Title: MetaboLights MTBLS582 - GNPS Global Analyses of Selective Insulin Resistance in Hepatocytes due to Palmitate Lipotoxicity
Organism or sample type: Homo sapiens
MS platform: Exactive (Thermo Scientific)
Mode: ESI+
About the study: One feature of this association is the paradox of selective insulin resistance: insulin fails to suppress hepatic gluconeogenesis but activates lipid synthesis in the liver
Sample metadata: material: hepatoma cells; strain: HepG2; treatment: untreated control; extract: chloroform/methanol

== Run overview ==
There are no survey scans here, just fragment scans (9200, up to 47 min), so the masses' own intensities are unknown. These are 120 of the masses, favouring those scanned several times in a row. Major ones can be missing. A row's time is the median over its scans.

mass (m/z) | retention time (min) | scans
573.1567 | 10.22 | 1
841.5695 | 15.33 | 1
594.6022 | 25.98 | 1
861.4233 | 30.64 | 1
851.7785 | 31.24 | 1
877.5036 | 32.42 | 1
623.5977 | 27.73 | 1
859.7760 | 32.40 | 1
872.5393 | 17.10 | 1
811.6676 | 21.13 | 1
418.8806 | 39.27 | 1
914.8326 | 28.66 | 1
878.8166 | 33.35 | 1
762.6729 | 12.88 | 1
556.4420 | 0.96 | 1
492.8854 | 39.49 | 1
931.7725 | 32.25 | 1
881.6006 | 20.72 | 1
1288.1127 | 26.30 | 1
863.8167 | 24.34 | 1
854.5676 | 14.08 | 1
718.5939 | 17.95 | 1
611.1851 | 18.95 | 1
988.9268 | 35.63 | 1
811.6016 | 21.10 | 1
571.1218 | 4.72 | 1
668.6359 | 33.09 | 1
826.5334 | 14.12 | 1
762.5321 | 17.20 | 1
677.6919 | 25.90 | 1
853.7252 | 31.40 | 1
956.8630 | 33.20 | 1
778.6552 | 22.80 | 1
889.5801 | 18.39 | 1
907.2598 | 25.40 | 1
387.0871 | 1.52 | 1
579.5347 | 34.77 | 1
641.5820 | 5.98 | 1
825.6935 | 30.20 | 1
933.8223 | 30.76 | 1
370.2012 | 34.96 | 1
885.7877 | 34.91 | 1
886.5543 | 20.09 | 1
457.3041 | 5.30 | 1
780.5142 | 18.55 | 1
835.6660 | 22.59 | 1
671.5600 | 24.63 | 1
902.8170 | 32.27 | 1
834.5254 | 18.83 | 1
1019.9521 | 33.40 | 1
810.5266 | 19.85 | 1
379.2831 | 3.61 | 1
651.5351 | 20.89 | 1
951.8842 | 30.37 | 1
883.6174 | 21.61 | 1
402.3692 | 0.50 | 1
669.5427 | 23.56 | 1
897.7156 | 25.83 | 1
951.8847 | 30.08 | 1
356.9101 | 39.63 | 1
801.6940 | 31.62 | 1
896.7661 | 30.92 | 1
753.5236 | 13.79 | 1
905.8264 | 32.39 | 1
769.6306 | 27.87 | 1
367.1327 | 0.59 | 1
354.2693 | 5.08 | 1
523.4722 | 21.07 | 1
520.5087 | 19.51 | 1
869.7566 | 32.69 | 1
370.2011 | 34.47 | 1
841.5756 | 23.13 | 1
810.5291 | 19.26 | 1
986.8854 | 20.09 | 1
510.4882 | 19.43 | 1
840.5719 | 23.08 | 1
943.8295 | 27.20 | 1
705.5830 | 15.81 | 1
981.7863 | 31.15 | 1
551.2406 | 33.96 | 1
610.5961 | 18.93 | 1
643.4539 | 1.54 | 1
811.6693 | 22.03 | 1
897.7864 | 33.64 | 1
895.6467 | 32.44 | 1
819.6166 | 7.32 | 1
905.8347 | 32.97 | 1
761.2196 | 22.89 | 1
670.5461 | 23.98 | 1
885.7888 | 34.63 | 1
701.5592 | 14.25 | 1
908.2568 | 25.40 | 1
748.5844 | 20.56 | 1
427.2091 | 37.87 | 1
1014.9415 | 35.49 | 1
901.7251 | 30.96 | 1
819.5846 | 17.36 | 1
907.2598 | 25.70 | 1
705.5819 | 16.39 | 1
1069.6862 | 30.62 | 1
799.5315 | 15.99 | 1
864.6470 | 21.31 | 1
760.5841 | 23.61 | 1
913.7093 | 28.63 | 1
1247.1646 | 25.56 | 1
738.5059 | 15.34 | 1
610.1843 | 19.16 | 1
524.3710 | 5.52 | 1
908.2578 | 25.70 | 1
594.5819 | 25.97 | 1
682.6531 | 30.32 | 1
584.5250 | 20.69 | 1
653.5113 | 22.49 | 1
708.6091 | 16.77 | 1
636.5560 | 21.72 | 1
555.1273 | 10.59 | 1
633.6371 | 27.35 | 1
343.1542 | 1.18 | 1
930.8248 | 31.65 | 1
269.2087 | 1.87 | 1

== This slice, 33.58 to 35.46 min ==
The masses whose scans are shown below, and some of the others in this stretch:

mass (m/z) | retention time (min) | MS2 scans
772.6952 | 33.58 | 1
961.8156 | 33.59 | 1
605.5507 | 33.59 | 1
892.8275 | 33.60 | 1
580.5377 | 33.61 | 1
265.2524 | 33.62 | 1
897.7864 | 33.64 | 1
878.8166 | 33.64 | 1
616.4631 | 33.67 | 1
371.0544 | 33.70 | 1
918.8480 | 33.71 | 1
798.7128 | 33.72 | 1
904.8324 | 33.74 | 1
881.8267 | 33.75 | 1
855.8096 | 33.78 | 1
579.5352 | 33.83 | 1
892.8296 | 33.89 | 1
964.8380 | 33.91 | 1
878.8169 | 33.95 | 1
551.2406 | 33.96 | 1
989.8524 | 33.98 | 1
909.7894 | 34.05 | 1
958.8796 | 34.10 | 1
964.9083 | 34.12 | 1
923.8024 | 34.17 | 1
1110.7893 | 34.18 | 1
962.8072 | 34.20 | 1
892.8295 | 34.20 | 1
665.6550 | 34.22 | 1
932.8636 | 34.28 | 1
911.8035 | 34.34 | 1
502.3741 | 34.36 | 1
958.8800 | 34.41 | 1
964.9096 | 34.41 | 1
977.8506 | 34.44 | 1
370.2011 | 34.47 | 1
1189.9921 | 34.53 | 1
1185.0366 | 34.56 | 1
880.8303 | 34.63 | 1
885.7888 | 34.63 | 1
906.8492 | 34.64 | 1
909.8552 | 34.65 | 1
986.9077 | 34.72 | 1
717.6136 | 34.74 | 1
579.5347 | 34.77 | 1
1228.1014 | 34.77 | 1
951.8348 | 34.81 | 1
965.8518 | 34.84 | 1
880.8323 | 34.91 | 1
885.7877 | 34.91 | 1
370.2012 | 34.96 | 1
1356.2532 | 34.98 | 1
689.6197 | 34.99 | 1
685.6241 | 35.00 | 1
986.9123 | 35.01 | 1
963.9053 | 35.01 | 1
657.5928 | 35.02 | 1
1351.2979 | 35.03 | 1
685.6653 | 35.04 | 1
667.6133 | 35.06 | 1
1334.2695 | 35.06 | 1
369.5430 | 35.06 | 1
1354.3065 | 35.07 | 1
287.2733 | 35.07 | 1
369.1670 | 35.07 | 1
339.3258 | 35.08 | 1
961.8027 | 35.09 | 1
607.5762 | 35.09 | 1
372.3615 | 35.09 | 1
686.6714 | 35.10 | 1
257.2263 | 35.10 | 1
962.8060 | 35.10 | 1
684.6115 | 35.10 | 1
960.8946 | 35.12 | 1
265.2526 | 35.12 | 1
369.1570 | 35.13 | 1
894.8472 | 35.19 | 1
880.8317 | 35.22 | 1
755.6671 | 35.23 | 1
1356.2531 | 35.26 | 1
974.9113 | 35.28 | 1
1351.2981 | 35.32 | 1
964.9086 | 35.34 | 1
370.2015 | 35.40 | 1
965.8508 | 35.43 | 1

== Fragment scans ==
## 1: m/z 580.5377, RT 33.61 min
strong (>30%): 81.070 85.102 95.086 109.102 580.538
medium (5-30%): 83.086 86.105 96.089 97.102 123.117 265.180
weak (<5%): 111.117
By mass alone: 123.117 C9H15+, 111.117 C8H15+, 109.102 C8H13+, 97.102 C7H13+, 95.086 C7H11+, 85.102 C6H13+, 83.086 C6H11+, 81.070 C6H9+.

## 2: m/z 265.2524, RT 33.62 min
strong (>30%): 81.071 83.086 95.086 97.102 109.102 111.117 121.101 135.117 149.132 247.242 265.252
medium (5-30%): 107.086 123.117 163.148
Ion formula C18H33O+; adduct and structure open. Class: Fatty Acyls.
Assigned peaks:
- 81.071 C6H9+
- 83.086 C6H11+
- 95.086 C7H11+
- 97.102 C7H13+
- 107.086 C8H11+
- 109.102 C8H13+
- 111.117 C8H15+
- 121.101 C9H13+
- 123.117 C9H15+
- 135.117 C10H15+
- 149.132 C11H17+
- 163.148 C12H19+
- 265.252 precursor

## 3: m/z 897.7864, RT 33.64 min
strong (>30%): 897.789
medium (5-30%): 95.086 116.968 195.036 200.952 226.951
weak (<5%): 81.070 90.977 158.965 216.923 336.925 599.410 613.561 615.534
Ion formula probably C56H106NaO6+. This ion alone may not settle the call.

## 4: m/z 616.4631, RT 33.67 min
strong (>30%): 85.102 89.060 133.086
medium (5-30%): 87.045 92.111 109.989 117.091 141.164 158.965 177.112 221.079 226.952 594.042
Tentatively CCCCCCCCCCOCCOCCOCCOCCOCCOCCOCCOCCOCCOCCO or a related isomer (C30H62O11, [M+NH4]+). Class: Organooxygen compounds.
Possible structures for C30H62O11 [M+NH4]+ (probability):
- CCCCCCCCCCOCCOCCOCCOCCOCCOCCOCCOCCOCCOCCO, p=0.36
- something else, p=0.64
Assigned peaks:
- 85.102 C6H13+
- 87.045 C4H7O2+
- 89.060 C4H9O2+
- 117.091 C6H13O2+
- 133.086 C6H13O3+
- 141.164 C10H21+
- 177.112 C8H17O4+

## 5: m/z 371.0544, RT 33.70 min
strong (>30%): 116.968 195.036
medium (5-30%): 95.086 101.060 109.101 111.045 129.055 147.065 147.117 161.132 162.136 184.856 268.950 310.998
By mass alone: 129.055 C6H9O3+, 111.045 C6H7O2+, 109.101 C8H13+, 101.060 C5H9O2+, 95.086 C7H11+.

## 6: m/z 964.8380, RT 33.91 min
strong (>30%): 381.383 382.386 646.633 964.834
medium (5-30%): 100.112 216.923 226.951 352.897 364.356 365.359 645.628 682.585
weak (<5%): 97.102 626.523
Ion formula probably C61H112NaO6+. The selected precursor is its M+1 isotope peak.

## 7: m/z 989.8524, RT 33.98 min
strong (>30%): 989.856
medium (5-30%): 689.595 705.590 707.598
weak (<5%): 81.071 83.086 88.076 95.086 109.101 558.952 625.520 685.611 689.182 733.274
By mass alone: 95.086 C7H11+, 83.086 C6H11+, 81.071 C6H9+.

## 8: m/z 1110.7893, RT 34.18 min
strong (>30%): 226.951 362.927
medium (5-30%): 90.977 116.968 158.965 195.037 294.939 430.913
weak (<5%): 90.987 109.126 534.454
Likely salt cluster ion.

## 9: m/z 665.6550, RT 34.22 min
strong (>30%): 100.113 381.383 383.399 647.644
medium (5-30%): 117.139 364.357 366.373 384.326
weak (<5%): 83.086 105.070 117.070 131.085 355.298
Ion formula probably C42H85N2O3+. This spectrum alone may not be enough to confirm it.

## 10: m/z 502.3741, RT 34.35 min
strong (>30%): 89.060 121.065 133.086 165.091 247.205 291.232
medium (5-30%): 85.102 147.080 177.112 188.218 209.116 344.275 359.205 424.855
Ion C27H52NO7+, likely [M+NH4]+ of C27H48O7; structure open. Class: Benzene and substituted derivatives.
Possible structures for C27H48O7 [M+NH4]+ (probability):
- CCCCCCC(C)(C)c1ccc(OCCOCCOCCOCCOCCOCCO)cc1, p=0.21
- CCCCCCCCCc1ccc(OCCOCCOCCOCCOCCOCCO)cc1, p=0.14
- something else, p=0.65
Assigned peaks:
- 85.102 C6H13+
- 121.065 C8H9O+
- 165.091 C10H13O2+

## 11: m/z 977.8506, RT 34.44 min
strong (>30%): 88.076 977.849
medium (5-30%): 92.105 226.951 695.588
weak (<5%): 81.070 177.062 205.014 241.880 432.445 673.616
By mass alone: 88.076 C4H10NO+, 81.070 C6H9+.

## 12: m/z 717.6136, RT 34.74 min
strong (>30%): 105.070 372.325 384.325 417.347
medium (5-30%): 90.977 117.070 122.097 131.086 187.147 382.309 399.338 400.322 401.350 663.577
Tentative formulas, best first: C44H81N2O5+, score 0.74. Under C44H81N2O5+: assigned ions: 400.322 C26H42NO2+, 399.338 C26H43N2O+, 131.086 C10H11+, 122.097 C8H12N+, 117.070 C9H9+, 105.070 C8H9+.

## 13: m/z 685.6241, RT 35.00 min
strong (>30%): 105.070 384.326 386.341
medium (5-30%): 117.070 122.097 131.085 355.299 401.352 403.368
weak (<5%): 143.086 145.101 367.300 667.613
Ion formula probably C44H81N2O3+.

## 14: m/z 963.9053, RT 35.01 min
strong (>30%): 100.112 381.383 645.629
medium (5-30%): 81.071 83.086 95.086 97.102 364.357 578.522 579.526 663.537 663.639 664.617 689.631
Ion formula probably C60H119N2O6+. This ion alone may not settle the call.

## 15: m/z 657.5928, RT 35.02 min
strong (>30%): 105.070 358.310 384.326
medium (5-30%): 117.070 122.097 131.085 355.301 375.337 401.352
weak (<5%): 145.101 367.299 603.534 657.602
Ion formula probably C42H77N2O3+.

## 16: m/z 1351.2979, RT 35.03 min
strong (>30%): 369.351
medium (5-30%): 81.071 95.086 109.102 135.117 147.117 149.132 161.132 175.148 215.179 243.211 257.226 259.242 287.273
By mass alone: 135.117 C10H15+, 109.102 C8H13+, 95.086 C7H11+, 81.071 C6H9+.

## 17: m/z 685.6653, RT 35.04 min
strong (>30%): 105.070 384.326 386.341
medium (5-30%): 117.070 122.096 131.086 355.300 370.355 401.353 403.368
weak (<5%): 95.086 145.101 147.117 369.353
By mass alone: 131.086 C10H11+, 122.096 C8H12N+, 117.070 C9H9+, 105.070 C8H9+.

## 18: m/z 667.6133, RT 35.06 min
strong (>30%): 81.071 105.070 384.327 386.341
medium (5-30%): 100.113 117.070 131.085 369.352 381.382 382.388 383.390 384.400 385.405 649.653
By mass alone: 117.070 C9H9+, 105.070 C8H9+, 100.113 C6H14N+, 81.071 C6H9+.

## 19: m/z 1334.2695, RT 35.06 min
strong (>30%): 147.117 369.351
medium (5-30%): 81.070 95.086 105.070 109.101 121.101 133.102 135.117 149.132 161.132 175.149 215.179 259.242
By mass alone: 135.117 C10H15+, 133.102 C10H13+, 121.101 C9H13+, 109.101 C8H13+, 105.070 C8H9+, 95.086 C7H11+, 81.070 C6H9+.

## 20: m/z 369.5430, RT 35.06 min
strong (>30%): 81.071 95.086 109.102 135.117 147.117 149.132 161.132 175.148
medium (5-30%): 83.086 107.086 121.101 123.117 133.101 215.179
By mass alone: 123.117 C9H15+, 121.101 C9H13+, 109.102 C8H13+, 107.086 C8H11+, 95.086 C7H11+, 83.086 C6H11+, 81.071 C6H9+.

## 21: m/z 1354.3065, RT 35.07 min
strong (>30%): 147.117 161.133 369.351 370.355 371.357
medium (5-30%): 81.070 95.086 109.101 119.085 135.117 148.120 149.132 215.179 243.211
By mass alone: 135.117 C10H15+, 109.101 C8H13+, 95.086 C7H11+, 81.070 C6H9+.

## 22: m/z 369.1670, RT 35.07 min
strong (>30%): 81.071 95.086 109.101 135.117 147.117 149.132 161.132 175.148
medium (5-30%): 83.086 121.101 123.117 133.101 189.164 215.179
By mass alone: 133.101 C10H13+, 123.117 C9H15+, 121.101 C9H13+, 109.101 C8H13+, 95.086 C7H11+, 83.086 C6H11+, 81.071 C6H9+.

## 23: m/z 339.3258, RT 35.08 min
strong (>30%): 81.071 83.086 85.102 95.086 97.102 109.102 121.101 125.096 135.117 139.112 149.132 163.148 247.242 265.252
Ion formula C22H43O2+; adduct and structure open. Class: Fatty Acyls.
Assigned peaks:
- 81.071 C6H9+
- 83.086 C6H11+
- 85.102 C6H13+
- 95.086 C7H11+
- 97.102 C7H13+
- 109.102 C8H13+
- 121.101 C9H13+
- 125.096 C8H13O+
- 135.117 C10H15+
- 139.112 C9H15O+
- 149.132 C11H17+
- 163.148 C12H19+

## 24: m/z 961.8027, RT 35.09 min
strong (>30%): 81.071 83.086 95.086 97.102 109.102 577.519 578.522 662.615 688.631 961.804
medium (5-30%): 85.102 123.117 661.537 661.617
By mass alone: 123.117 C9H15+, 109.102 C8H13+, 97.102 C7H13+, 95.086 C7H11+, 85.102 C6H13+, 83.086 C6H11+, 81.071 C6H9+.

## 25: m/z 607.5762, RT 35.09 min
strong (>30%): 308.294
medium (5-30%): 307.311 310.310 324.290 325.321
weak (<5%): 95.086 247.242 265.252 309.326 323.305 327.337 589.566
Ion C38H75N2O3+, likely [M+H]+ of C38H74N2O3; structure open.

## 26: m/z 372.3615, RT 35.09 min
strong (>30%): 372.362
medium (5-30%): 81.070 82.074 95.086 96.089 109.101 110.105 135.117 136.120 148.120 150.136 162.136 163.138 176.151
By mass alone: 109.101 C8H13+, 95.086 C7H11+, 81.070 C6H9+.

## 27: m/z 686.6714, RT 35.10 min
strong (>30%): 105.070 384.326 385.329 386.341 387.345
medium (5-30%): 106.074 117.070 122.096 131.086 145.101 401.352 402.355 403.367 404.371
By mass alone: 131.086 C10H11+, 122.096 C8H12N+, 117.070 C9H9+, 105.070 C8H9+.

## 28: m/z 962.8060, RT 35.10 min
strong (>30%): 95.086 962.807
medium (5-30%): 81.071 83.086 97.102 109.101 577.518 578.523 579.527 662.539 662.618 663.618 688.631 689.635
By mass alone: 109.101 C8H13+, 97.102 C7H13+, 95.086 C7H11+, 83.086 C6H11+, 81.071 C6H9+.

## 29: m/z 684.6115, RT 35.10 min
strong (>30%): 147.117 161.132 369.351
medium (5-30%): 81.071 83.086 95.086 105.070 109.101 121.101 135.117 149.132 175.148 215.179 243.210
By mass alone: 121.101 C9H13+, 109.101 C8H13+, 105.070 C8H9+, 95.086 C7H11+, 83.086 C6H11+, 81.071 C6H9+.

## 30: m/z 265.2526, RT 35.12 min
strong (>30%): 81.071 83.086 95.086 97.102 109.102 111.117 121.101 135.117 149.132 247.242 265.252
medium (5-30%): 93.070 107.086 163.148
Ion formula C18H33O+; adduct and structure open. Class: Fatty Acyls.
Assigned peaks:
- 81.071 C6H9+
- 83.086 C6H11+
- 93.070 C7H9+
- 95.086 C7H11+
- 97.102 C7H13+
- 107.086 C8H11+
- 109.102 C8H13+
- 111.117 C8H15+
- 121.101 C9H13+
- 135.117 C10H15+
- 149.132 C11H17+
- 163.148 C12H19+
- 265.252 precursor

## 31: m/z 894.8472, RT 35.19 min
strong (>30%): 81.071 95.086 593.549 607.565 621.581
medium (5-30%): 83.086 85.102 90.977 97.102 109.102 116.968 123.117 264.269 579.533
By mass alone: 123.117 C9H15+, 109.102 C8H13+, 97.102 C7H13+, 95.086 C7H11+, 85.102 C6H13+, 83.086 C6H11+, 81.071 C6H9+.

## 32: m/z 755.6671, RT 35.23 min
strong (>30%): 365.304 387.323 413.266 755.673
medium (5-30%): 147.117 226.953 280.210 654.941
Ion formula C51H88NaO2+; adduct and structure open. This ion alone may not settle the call. Some main peaks are unassigned, so the spectrum may be mixed.

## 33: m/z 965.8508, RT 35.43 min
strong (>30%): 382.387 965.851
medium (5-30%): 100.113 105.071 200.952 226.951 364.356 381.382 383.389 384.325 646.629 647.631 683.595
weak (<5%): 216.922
By mass alone: 105.071 C8H9+, 100.113 C6H14N+.

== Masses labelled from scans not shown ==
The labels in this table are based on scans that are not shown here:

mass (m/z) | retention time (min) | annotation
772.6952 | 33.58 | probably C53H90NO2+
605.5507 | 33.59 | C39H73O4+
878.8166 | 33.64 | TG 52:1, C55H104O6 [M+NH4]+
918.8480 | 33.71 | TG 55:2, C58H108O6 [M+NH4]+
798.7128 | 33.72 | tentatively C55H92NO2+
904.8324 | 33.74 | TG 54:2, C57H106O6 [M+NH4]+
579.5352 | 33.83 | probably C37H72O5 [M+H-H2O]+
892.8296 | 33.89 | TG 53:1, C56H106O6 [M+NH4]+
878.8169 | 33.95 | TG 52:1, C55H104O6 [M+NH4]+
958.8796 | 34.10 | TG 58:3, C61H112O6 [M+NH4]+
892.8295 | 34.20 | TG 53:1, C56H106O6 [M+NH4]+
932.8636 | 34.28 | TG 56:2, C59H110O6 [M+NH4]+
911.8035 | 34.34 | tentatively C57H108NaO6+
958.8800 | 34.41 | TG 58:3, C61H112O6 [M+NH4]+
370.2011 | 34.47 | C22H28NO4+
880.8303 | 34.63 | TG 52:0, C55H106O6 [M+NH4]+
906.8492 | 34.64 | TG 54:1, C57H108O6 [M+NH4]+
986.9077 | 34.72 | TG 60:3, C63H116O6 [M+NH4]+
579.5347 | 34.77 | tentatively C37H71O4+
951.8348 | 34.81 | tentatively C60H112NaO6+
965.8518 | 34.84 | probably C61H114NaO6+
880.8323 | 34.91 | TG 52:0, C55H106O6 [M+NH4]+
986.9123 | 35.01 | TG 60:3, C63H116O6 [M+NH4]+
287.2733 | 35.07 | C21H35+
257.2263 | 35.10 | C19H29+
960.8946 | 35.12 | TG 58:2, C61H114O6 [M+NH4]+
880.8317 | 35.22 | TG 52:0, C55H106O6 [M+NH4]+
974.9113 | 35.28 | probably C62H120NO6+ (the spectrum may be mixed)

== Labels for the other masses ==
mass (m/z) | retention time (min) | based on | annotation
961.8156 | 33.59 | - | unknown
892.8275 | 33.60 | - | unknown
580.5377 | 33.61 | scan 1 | unknown
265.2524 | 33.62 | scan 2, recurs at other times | C18H33O+ (perhaps background, or a peak's tail)
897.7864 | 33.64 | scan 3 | tentatively C56H106NaO6+
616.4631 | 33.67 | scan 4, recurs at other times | tentatively CCCCCCCCCCOCCOCCOCCOCCOCCOCCOCCOCCOCCOCCO or an isomer, C30H62O11 [M+NH4]+, usually a lab contaminant (perhaps background, or a peak's tail)
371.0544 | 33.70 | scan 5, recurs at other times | unknown (perhaps background, or a peak's tail)
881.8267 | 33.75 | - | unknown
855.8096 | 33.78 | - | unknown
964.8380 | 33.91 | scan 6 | perhaps an isotope peak of C61H112NaO6+
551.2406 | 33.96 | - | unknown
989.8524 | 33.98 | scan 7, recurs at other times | unknown (perhaps background, or a peak's tail)
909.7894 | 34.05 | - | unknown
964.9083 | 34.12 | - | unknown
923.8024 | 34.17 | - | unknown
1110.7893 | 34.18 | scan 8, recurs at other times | probably a salt cluster ion (perhaps background, or a peak's tail)
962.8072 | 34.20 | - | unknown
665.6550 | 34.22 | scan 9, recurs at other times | tentatively C42H85N2O3+ (perhaps background, or a peak's tail)
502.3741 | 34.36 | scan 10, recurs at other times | probably C27H48O7 [M+NH4]+ (perhaps background, or a peak's tail)
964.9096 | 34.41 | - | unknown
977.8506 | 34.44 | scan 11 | unknown
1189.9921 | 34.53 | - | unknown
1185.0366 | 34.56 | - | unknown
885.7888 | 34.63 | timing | probably [M+Na]+ of the molecule that gives 880.8303 (TG 52:0)
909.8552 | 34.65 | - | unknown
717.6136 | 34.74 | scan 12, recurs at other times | unknown (perhaps background, or a peak's tail)
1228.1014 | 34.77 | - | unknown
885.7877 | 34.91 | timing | probably [M+Na]+ of the molecule that gives 880.8323 (TG 52:0)
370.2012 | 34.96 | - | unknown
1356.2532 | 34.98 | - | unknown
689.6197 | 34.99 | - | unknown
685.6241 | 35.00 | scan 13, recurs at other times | tentatively C44H81N2O3+ (perhaps background, or a peak's tail)
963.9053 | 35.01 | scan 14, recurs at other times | tentatively C60H119N2O6+ (perhaps background, or a peak's tail)
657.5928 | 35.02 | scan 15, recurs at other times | tentatively C42H77N2O3+ (perhaps background, or a peak's tail)
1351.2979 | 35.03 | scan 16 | unknown
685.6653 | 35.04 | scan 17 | unknown
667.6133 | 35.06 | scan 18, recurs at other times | unknown (perhaps background, or a peak's tail)
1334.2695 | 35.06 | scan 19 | unknown
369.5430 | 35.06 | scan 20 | unknown
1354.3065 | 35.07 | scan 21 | unknown
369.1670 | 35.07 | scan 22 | unknown
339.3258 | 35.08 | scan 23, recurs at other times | C22H43O2+ (perhaps background, or a peak's tail)
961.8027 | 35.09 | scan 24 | unknown
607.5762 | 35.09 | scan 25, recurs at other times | probably C38H74N2O3 [M+H]+ (perhaps background, or a peak's tail)
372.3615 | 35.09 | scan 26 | unknown
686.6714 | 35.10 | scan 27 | unknown
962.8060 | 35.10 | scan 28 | unknown
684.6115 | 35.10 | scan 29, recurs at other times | unknown (perhaps background, or a peak's tail)
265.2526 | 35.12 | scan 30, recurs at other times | C18H33O+ (perhaps background, or a peak's tail)
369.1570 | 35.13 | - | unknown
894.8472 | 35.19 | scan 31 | unknown
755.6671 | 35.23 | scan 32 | probably C51H88NaO2+ (the spectrum may be mixed)
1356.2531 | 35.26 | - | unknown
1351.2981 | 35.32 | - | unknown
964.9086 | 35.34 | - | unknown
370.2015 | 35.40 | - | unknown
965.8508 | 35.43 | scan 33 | unknown

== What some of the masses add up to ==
- At 34.63 min, 2 masses probably come from one molecule, TG 52:0 (C55H106O6): 880.8303 [M+NH4]+ and 885.7888 [M+Na]+.
- At 34.91 min, 2 masses probably come from one molecule, TG 52:0 (C55H106O6): 880.8323 [M+NH4]+ and 885.7877 [M+Na]+.